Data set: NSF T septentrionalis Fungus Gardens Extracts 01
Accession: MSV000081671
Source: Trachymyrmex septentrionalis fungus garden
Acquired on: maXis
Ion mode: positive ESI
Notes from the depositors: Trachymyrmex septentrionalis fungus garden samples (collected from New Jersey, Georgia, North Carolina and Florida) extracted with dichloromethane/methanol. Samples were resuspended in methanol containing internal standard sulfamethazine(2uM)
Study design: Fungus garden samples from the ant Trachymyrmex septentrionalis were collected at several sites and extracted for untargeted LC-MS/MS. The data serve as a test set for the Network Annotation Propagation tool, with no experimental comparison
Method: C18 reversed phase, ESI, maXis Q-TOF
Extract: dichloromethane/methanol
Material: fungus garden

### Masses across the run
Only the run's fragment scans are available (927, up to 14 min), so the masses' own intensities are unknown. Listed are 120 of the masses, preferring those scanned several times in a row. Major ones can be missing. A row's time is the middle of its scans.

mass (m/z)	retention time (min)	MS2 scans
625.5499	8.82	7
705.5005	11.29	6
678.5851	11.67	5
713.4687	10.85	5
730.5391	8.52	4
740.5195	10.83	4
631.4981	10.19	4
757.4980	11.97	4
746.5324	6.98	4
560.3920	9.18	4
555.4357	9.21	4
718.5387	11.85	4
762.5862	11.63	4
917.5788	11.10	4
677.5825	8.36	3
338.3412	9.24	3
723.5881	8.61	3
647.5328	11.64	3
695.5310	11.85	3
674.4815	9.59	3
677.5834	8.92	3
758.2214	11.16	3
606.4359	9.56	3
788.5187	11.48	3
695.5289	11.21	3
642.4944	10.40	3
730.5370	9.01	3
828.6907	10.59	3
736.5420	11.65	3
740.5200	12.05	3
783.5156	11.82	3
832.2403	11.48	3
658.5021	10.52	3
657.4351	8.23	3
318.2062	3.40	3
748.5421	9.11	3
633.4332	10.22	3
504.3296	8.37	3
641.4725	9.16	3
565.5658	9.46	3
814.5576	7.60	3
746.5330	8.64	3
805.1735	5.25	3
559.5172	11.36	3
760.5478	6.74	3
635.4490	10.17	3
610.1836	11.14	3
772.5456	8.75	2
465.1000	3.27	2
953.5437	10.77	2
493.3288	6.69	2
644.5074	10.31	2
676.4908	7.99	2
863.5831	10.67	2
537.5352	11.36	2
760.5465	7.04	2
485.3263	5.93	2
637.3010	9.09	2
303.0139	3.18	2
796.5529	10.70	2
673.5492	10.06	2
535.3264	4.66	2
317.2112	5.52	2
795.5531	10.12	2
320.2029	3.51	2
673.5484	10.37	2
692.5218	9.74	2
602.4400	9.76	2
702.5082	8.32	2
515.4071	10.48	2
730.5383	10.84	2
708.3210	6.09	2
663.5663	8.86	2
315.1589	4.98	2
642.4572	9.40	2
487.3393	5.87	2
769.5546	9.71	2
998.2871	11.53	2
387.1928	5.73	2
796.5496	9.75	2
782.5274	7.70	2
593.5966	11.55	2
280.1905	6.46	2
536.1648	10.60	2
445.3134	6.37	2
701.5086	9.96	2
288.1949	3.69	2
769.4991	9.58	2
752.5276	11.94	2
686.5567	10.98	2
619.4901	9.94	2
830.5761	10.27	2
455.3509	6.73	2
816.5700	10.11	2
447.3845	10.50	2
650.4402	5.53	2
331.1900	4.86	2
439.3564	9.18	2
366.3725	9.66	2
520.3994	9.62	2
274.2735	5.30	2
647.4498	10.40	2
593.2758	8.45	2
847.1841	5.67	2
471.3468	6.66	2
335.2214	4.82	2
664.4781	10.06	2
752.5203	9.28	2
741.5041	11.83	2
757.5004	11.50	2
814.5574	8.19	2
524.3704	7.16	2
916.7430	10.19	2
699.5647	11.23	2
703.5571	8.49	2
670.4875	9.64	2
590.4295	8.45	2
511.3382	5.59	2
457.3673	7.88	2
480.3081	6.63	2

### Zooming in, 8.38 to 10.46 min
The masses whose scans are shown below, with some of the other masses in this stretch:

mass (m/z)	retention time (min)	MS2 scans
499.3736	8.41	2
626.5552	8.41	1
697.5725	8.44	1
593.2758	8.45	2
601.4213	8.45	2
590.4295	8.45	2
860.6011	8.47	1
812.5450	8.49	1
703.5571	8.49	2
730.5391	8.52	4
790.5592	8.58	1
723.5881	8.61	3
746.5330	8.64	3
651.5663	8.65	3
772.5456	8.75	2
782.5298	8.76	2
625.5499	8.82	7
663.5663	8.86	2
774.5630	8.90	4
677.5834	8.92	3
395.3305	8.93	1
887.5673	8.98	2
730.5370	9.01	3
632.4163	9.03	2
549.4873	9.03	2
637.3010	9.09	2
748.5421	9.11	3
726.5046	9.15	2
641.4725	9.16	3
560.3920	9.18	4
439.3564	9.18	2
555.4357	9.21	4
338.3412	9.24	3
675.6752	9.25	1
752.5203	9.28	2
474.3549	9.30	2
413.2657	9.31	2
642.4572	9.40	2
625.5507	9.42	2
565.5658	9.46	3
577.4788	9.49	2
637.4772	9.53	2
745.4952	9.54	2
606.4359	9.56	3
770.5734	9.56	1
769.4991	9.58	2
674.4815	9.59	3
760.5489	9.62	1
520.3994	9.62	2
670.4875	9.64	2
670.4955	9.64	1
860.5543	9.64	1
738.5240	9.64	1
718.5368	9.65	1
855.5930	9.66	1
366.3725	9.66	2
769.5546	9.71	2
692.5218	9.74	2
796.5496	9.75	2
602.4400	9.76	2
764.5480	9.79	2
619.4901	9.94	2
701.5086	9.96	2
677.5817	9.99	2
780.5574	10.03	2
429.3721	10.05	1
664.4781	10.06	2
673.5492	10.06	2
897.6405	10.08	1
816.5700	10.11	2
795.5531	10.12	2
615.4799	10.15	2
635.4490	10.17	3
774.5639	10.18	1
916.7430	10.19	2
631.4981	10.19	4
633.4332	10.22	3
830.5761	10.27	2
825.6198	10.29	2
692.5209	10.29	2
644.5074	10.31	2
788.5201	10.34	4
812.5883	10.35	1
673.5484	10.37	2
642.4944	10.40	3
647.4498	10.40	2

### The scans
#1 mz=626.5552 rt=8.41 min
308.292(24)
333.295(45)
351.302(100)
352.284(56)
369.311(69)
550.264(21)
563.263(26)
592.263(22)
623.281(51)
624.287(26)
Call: Ion formula probably C37H73N2O5+. The selected precursor is its M+1 isotope peak.

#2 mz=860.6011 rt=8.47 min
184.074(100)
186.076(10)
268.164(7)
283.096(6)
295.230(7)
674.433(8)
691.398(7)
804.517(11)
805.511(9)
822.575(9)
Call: Ion formula probably C46H87NO11P+.
Annotated peaks: 184.074 = C5H15NO4P+ | 283.096 = C17H15O4+

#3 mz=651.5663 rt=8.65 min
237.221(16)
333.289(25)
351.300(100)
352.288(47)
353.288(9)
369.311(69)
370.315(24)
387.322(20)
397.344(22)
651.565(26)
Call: C39H75N2O5+; most likely C39H74N2O5 as [M+H]+. No structure assigned.
Structure candidates for C39H74N2O5 [M+H]+, most likely first: 0.08 CCCCCCCCC=CCCCCCCCC(=O)OC(CCCCCCCCCCCCC)CC(=O)NC(CCCN)C(=O)O (in silico) | 0.07 CCCCCCCCC=CCCCCCCCC(=O)OC(CCCCCCCC)CCCCCCC(=O)NC(CCCN)C(=O)O | 0.85 none of these
Annotated peaks: 237.221 = C16H29O+ | 333.289 = C21H37N2O+ | 351.300 = C21H39N2O2+ | 352.288 = C24H36N2+• | 369.311 = C21H41N2O3+ | 387.322 = C21H43N2O4+ | 397.344 = C23H45N2O3+ | 651.565 = precursor

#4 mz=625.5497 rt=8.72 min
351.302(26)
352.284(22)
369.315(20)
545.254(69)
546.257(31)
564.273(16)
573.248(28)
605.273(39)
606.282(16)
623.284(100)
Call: Ion formula C37H73N2O5+; adduct and structure open. Some main peaks are unassigned, so the spectrum may be mixed.

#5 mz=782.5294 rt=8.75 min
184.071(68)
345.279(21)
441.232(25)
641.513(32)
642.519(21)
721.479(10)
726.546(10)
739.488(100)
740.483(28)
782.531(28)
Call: Ion formula probably C41H78NNaO9P+. Another ion of the same compound would help confirm this.
Annotated peaks: 345.279 = C23H37O2+ | 721.479 = C39H71NaO8P+ | 739.488 = C39H73NaO9P+ | 740.483 = C38H72NNaO9P+ | 782.531 = precursor

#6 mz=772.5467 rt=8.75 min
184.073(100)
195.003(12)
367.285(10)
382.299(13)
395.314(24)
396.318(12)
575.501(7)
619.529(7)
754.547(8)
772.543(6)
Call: Probably PC 34:3;O, C42H78NO9P, as [M+H]+.
Annotated peaks: 184.073 = C5H15NO4P+ | 367.285 = C22H39O4+ | 395.314 = C24H43O4+ | 575.501 = C37H67O4+ | 619.529 = C39H71O5+ | 772.543 = precursor

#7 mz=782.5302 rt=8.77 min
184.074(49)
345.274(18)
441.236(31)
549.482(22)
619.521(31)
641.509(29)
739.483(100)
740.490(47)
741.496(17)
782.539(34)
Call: Ion formula probably C41H78NNaO9P+.
Annotated peaks: 345.274 = C21H38NaO2+ | 441.236 = C21H39NaO6P+ | 641.509 = C39H70NaO5+ | 782.539 = precursor

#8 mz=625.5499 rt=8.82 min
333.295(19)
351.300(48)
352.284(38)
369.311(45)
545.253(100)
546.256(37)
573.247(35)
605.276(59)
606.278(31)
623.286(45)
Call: Ion formula C37H73N2O5+; adduct and structure open. Some main peaks are unassigned, so the spectrum may be mixed.

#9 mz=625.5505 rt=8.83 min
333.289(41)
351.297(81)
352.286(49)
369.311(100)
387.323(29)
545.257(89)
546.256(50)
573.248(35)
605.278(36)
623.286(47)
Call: Tentatively CCCCCCCCCCCCCCCC(=O)OC(CCCCCCCCCCCCC)CC(=O)NC(CCCN)C(=O)O or a related isomer (C37H72N2O5, [M+H]+).

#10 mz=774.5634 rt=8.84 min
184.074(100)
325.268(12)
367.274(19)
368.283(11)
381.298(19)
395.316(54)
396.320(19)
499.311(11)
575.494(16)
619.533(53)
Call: Ion formula probably C42H81NO9P+. Class: Glycerophospholipids.
Annotated peaks: 184.074 = C5H15NO4P+ | 381.298 = C23H41O4+ | 395.316 = C24H43O4+

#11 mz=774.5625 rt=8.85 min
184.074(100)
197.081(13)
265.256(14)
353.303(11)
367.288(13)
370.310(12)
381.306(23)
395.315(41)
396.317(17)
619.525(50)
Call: Ion formula probably C42H81NO9P+.
Annotated peaks: 184.074 = C5H15NO4P+ | 197.081 = C10H13O4+ | 353.303 = C22H41O3+ | 367.288 = C25H37NO+• | 370.310 = C25H40NO+ | 395.315 = C24H43O4+

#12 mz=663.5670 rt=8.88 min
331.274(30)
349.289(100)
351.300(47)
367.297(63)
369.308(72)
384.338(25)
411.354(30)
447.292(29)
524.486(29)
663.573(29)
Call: Ion formula probably C40H75N2O5+.

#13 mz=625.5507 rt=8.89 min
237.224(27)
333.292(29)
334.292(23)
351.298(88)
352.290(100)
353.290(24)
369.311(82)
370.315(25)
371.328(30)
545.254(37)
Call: Ion formula C37H73N2O5+; adduct and structure open. A better scan would help confirm this.

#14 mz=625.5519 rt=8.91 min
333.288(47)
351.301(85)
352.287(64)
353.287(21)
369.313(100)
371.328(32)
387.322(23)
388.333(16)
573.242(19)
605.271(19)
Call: Ion formula C37H73N2O5+; adduct and structure open. A better scan would help confirm this.

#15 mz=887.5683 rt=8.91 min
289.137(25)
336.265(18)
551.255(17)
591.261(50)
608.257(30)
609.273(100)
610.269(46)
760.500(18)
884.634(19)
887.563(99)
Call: C55H75N4O6+; most likely C55H74N4O6 as [M+H]+. No structure assigned.
Structure candidates for C55H74N4O6 [M+H]+, most likely first: 0.20 Bacteriochlorophyll B, CC=C1c2cc3[nH]c4c(c3C)C(=O)C(C(=O)OC)c4c3nc(cc4[nH]c(cc(n2)C1C)c(C(C)=O)c4C)C(C)C3CCC(=O)OCC=C(C)CCCC(C)CCCC(C)CCCC(C)C | 0.04 C=Cc1c2[nH]c(c1C)C=C1NC(=C3c4[nH]c(c(C)c4C(=O)C3C(=O)OC)C=c3[nH]c(c(C=O)c3CC)=C2)C(CCC(=O)OCC=C(C)CCCC(C)CCCC(C)CCCC(C)C)C1C | 0.76 none of these
Annotated peaks: 336.265 = C19H34N3O2+ | 551.255 = C34H35N2O5+ | 591.261 = C35H35N4O5+ | 609.273 = C35H37N4O6+ | 887.563 = precursor

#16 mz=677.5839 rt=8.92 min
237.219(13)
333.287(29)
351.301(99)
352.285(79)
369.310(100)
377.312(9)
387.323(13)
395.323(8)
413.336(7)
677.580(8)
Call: Tentatively CCCCCC=CCC=CCCCCCCCCCC(=O)OC(CCCCCCCC)CCCCCCC(=O)NC(CCCN)C(=O)O or a related isomer (C41H76N2O5, [M+H]+).
Structure candidates for C41H76N2O5 [M+H]+, most likely first: 0.17 CCCCCC=CCC=CCCCCCCCCCC(=O)OC(CCCCCCCC)CCCCCCC(=O)NC(CCCN)C(=O)O | 0.03 CCCCCC=CCC=CCCCCCCCCCC(=O)OC(CCCCCCC)CCCCCCCC(=O)NC(CCCN)C(=O)O (in silico) | 0.80 none of these
Annotated peaks: 351.301 = C21H39N2O2+ | 352.285 = C21H38NO3+ | 369.310 = C21H41N2O3+ | 413.336 = C23H45N2O4+ | 677.580 = precursor

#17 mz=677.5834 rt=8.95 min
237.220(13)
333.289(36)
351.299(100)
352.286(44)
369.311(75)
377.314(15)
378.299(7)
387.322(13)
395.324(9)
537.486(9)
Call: Tentatively CCCCCC=CCC=CCCCCCCCCCC(=O)OC(CCCCCCCC)CCCCCCC(=O)NC(CCCN)C(=O)O or a related isomer (C41H76N2O5, [M+H]+).
Structure candidates for C41H76N2O5 [M+H]+, most likely first: 0.17 CCCCCC=CCC=CCCCCCCCCCC(=O)OC(CCCCCCCC)CCCCCCC(=O)NC(CCCN)C(=O)O | 0.03 CCCCCC=CCC=CCCCCCCCCCC(=O)OC(CCCCCCC)CCCCCCCC(=O)NC(CCCN)C(=O)O (in silico) | 0.80 none of these
Annotated peaks: 237.220 = C16H29O+ | 333.289 = C21H37N2O+ | 351.299 = C21H39N2O2+ | 352.286 = C21H38NO3+ | 369.311 = C21H41N2O3+ | 378.299 = C23H40NO3+ | 387.322 = C21H43N2O4+ | 537.486 = C34H65O4+

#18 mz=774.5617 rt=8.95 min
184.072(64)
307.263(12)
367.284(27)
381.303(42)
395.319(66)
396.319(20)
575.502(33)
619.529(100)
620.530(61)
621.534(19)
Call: Ion formula probably C42H81NO9P+. Class: Glycerophospholipids.
Annotated peaks: 307.263 = C20H35O2+ | 367.284 = C22H39O4+ | 381.303 = C26H39NO+• | 395.319 = C27H41NO+• | 575.502 = C37H67O4+ | 619.529 = C39H71O5+ | 620.530 = C39H73O3P+•

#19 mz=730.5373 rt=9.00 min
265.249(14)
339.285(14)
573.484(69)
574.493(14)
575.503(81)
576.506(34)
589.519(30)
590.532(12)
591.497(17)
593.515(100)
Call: Ion formula probably C40H77NO8P+.
Annotated peaks: 573.484 = C37H65O4+ | 574.493 = C33H69NO4P+ | 575.503 = C37H67O4+ | 589.519 = C38H69O4+ | 591.497 = C37H67O5+ | 593.515 = C37H69O5+

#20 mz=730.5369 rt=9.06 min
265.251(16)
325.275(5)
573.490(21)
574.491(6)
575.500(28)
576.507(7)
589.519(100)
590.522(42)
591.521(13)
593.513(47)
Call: phosphatidylethanolamine; PE 35:2; C40H76NO8P; [M+H]+.
Annotated peaks: 265.251 = C18H33O+ | 325.275 = C20H37O3+ | 573.490 = C37H65O4+ | 575.500 = C37H67O4+ | 589.519 = C38H69O4+ | 593.513 = C37H69O5+

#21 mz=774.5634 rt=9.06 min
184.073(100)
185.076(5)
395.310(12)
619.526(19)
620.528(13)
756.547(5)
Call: C42H81NO9P+; most likely C42H80NO9P as [M+H]+. No structure assigned. Class: Glycerophospholipids.
Annotated peaks: 184.073 = C5H15NO4P+ | 619.526 = C39H71O5+ | 620.528 = C39H73O3P+•

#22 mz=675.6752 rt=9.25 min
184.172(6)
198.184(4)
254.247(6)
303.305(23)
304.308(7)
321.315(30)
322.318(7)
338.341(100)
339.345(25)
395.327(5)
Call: Ion formula C44H87N2O2+; adduct and structure open. Another ion of the same compound would help confirm this.
Annotated peaks: 254.247 = C16H32NO+ | 303.305 = C22H39+ | 321.315 = C22H41O+ | 338.341 = C22H44NO+

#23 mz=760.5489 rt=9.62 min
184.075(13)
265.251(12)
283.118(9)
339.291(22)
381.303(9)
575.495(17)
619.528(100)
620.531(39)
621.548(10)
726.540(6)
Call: Ion formula C41H79NO9P+; adduct and structure open. Class: Glycerophospholipids.
Annotated peaks: 184.075 = C12H10NO+ | 265.251 = C18H33O+ | 283.118 = C14H19O6+ | 339.291 = C24H37N+• | 619.528 = C39H71O5+

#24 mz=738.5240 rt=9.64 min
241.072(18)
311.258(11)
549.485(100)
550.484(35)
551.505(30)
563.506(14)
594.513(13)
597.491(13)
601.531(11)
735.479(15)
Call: The ion is best explained as C38H77NO10P+.
Annotated peaks: 241.072 = C11H13O6+ | 311.258 = C19H35O3+ | 549.485 = C35H65O4+ | 550.484 = C34H64NO4+ | 551.505 = C35H67O4+ | 601.531 = C36H74O4P+

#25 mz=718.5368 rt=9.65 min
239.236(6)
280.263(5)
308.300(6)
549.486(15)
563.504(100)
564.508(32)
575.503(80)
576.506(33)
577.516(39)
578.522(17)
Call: [M+H]+ of PE 34:1, C39H76NO8P (rule-based lipid annotation).
Annotated peaks: 280.263 = C18H34NO+ | 549.486 = C35H65O4+ | 563.504 = C36H67O4+ | 575.503 = C37H67O4+ | 577.516 = C37H69O4+

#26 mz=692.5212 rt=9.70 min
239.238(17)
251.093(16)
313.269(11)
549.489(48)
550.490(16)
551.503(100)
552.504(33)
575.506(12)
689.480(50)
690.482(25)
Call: Lipid: PE 32:0 (C37H74NO8P, [M+H]+).
Annotated peaks: 239.238 = C16H31O+ | 549.489 = C35H65O4+ | 551.503 = C35H67O4+

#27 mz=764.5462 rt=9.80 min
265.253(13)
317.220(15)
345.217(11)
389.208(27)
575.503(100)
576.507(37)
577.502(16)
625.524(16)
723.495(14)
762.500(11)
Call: phosphatidylglycerol (or its isomer BMP); PG 34:2; C40H75O10P; [M+NH4]+.
Annotated peaks: 265.253 = C18H33O+ | 345.217 = C18H34O4P+ | 389.208 = C19H34O6P+ | 575.503 = C37H67O4+ | 577.502 = C33H69O7+

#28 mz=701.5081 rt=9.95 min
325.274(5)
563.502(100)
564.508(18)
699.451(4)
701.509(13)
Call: Ion formula probably C39H74O8P+. Another ion of the same compound would help confirm this.
Annotated peaks: 325.274 = C20H37O3+ | 563.502 = C36H67O4+ | 701.509 = precursor

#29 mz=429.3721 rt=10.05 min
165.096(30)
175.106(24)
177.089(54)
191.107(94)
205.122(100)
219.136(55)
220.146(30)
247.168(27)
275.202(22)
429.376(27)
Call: Ion formula C29H49O2+; adduct and structure open.
Annotated peaks: 191.107 = C12H15O2+ | 205.122 = C13H17O2+ | 220.146 = C14H20O2+• | 247.168 = C16H23O2+ | 275.202 = C18H27O2+ | 429.376 = precursor

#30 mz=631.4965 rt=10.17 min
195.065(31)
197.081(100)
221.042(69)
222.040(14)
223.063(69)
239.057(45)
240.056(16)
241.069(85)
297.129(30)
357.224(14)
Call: Ion formula probably C35H68NO8+. The selected precursor is its M+1 isotope peak.

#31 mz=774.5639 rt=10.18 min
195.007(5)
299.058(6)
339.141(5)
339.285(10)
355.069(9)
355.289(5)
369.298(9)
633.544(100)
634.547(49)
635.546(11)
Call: Ion formula C42H81NO9P+; adduct and structure open. Class: Glycerophospholipids.
Annotated peaks: 369.298 = C22H41O4+ | 633.544 = C40H73O5+

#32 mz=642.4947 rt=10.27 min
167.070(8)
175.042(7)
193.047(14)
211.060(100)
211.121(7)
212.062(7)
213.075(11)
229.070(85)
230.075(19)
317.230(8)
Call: Ion formula probably C36H68NO8+. Another ion of the same compound would help confirm this.
Annotated peaks: 167.070 = C9H11O3+ | 211.060 = C10H11O5+ | 213.075 = C10H13O5+ | 229.070 = C10H13O6+

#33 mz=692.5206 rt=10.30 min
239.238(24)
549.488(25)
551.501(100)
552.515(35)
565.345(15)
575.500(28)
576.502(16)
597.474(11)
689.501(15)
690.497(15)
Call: Lipid: PE 32:0 (C37H74NO8P, [M+H]+). Sum composition; the individual chains are not resolved.
Annotated peaks: 239.238 = C16H31O+ | 549.488 = C35H65O4+ | 551.501 = C35H67O4+

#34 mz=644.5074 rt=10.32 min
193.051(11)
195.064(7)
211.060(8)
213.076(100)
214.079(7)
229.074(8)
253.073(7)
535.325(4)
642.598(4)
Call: Ion formula probably C36H70NO8+. A better scan would help confirm this.
Annotated peaks: 195.064 = C10H11O4+ | 211.060 = C10H11O5+ | 213.076 = C10H13O5+

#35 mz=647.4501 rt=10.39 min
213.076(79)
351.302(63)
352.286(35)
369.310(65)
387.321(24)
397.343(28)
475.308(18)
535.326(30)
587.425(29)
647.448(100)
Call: Ion formula probably C36H64NaO8+. A better scan would help confirm this.
Annotated peaks: 213.076 = C10H13O5+ | 397.343 = C26H46NaO+ | 535.326 = C28H48NaO8+ | 587.425 = C34H60NaO6+ | 647.448 = precursor

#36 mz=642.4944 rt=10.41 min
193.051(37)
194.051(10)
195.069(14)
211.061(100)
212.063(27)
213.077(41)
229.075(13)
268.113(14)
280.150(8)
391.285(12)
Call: Ion formula probably C36H68NO8+. Another ion of the same compound would help confirm this.

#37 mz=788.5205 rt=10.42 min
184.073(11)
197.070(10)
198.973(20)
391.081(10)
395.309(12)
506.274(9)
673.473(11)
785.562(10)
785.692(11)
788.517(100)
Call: Ion formula probably C43H76NNaO8P+. Another ion of the same compound would help confirm this.

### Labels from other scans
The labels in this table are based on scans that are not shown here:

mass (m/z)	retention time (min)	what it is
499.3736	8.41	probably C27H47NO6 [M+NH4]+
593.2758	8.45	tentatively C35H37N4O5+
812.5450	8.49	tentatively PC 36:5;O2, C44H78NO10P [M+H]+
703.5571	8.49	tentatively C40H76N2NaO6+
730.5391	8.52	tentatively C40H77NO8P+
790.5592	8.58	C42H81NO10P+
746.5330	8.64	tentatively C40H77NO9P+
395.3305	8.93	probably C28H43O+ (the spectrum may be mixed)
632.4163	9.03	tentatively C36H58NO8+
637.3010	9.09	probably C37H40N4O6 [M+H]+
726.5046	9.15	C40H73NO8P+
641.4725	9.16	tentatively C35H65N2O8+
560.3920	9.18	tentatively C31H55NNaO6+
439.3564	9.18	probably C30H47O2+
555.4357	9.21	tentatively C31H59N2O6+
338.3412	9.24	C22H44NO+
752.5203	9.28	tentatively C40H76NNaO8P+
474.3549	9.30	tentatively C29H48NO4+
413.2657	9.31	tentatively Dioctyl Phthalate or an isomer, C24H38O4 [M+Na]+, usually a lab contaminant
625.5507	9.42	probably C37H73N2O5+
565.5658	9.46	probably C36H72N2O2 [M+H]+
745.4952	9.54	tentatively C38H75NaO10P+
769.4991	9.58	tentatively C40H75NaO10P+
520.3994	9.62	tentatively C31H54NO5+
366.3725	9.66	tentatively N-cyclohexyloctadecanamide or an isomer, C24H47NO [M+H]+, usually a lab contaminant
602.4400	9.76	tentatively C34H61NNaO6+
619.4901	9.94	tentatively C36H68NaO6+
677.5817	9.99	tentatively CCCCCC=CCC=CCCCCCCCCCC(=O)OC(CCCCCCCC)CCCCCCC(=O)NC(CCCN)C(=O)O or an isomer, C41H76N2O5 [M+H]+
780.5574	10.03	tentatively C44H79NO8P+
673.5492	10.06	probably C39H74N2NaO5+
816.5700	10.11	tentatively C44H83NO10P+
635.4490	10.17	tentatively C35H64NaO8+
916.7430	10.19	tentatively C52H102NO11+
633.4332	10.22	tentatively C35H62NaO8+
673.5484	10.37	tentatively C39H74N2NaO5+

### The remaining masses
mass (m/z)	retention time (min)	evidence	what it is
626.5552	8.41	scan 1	perhaps an isotope peak of C37H73N2O5+
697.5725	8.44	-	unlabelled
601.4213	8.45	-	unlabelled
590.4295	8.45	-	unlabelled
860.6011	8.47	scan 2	tentatively C46H87NO11P+
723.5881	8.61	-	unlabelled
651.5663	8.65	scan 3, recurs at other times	probably C39H74N2O5 [M+H]+ (perhaps background, or a peak's tail)
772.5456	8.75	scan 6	likely PC 34:3;O, C42H78NO9P [M+H]+
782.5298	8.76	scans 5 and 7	tentatively C41H78NNaO9P+
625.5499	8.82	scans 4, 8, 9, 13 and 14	tentatively CCCCCCCCCCCCCCCC(=O)OC(CCCCCCCCCCCCC)CC(=O)NC(CCCN)C(=O)O or an isomer, C37H72N2O5 [M+H]+
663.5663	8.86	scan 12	tentatively C40H75N2O5+
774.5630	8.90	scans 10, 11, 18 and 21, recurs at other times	probably C42H80NO9P [M+H]+ (perhaps background, or a peak's tail)
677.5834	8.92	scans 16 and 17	tentatively CCCCCC=CCC=CCCCCCCCCCC(=O)OC(CCCCCCCC)CCCCCCC(=O)NC(CCCN)C(=O)O or an isomer, C41H76N2O5 [M+H]+
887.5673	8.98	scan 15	probably C55H74N4O6 [M+H]+
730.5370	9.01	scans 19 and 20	PE 35:2, C40H76NO8P [M+H]+
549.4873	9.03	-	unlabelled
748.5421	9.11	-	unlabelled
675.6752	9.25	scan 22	probably C44H87N2O2+
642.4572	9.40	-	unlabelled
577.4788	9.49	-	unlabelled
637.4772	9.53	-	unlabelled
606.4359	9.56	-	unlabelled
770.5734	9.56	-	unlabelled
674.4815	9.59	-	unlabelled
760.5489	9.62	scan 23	C41H79NO9P+
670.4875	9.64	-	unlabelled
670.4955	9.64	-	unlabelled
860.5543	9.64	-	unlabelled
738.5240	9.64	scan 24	C38H77NO10P+
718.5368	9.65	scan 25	PE 34:1, C39H76NO8P [M+H]+
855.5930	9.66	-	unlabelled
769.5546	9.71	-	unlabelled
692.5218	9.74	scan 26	PE 32:0, C37H74NO8P [M+H]+
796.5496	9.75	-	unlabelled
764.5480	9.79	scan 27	PG 34:2 or its isomer BMP, C40H75O10P [M+NH4]+
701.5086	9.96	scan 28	tentatively C39H74O8P+
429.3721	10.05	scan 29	C29H49O2+
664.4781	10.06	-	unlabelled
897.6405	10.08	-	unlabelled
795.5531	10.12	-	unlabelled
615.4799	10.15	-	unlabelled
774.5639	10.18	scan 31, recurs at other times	C42H81NO9P+ (perhaps background, or a peak's tail)
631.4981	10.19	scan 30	perhaps an isotope peak of C35H68NO8+
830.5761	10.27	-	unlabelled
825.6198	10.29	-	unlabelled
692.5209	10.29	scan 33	PE 32:0, C37H74NO8P [M+H]+
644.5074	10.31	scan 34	tentatively C36H70NO8+
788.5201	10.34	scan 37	tentatively C43H76NNaO8P+
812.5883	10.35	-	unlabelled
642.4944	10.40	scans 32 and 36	tentatively C36H68NO8+
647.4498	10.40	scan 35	tentatively C36H64NaO8+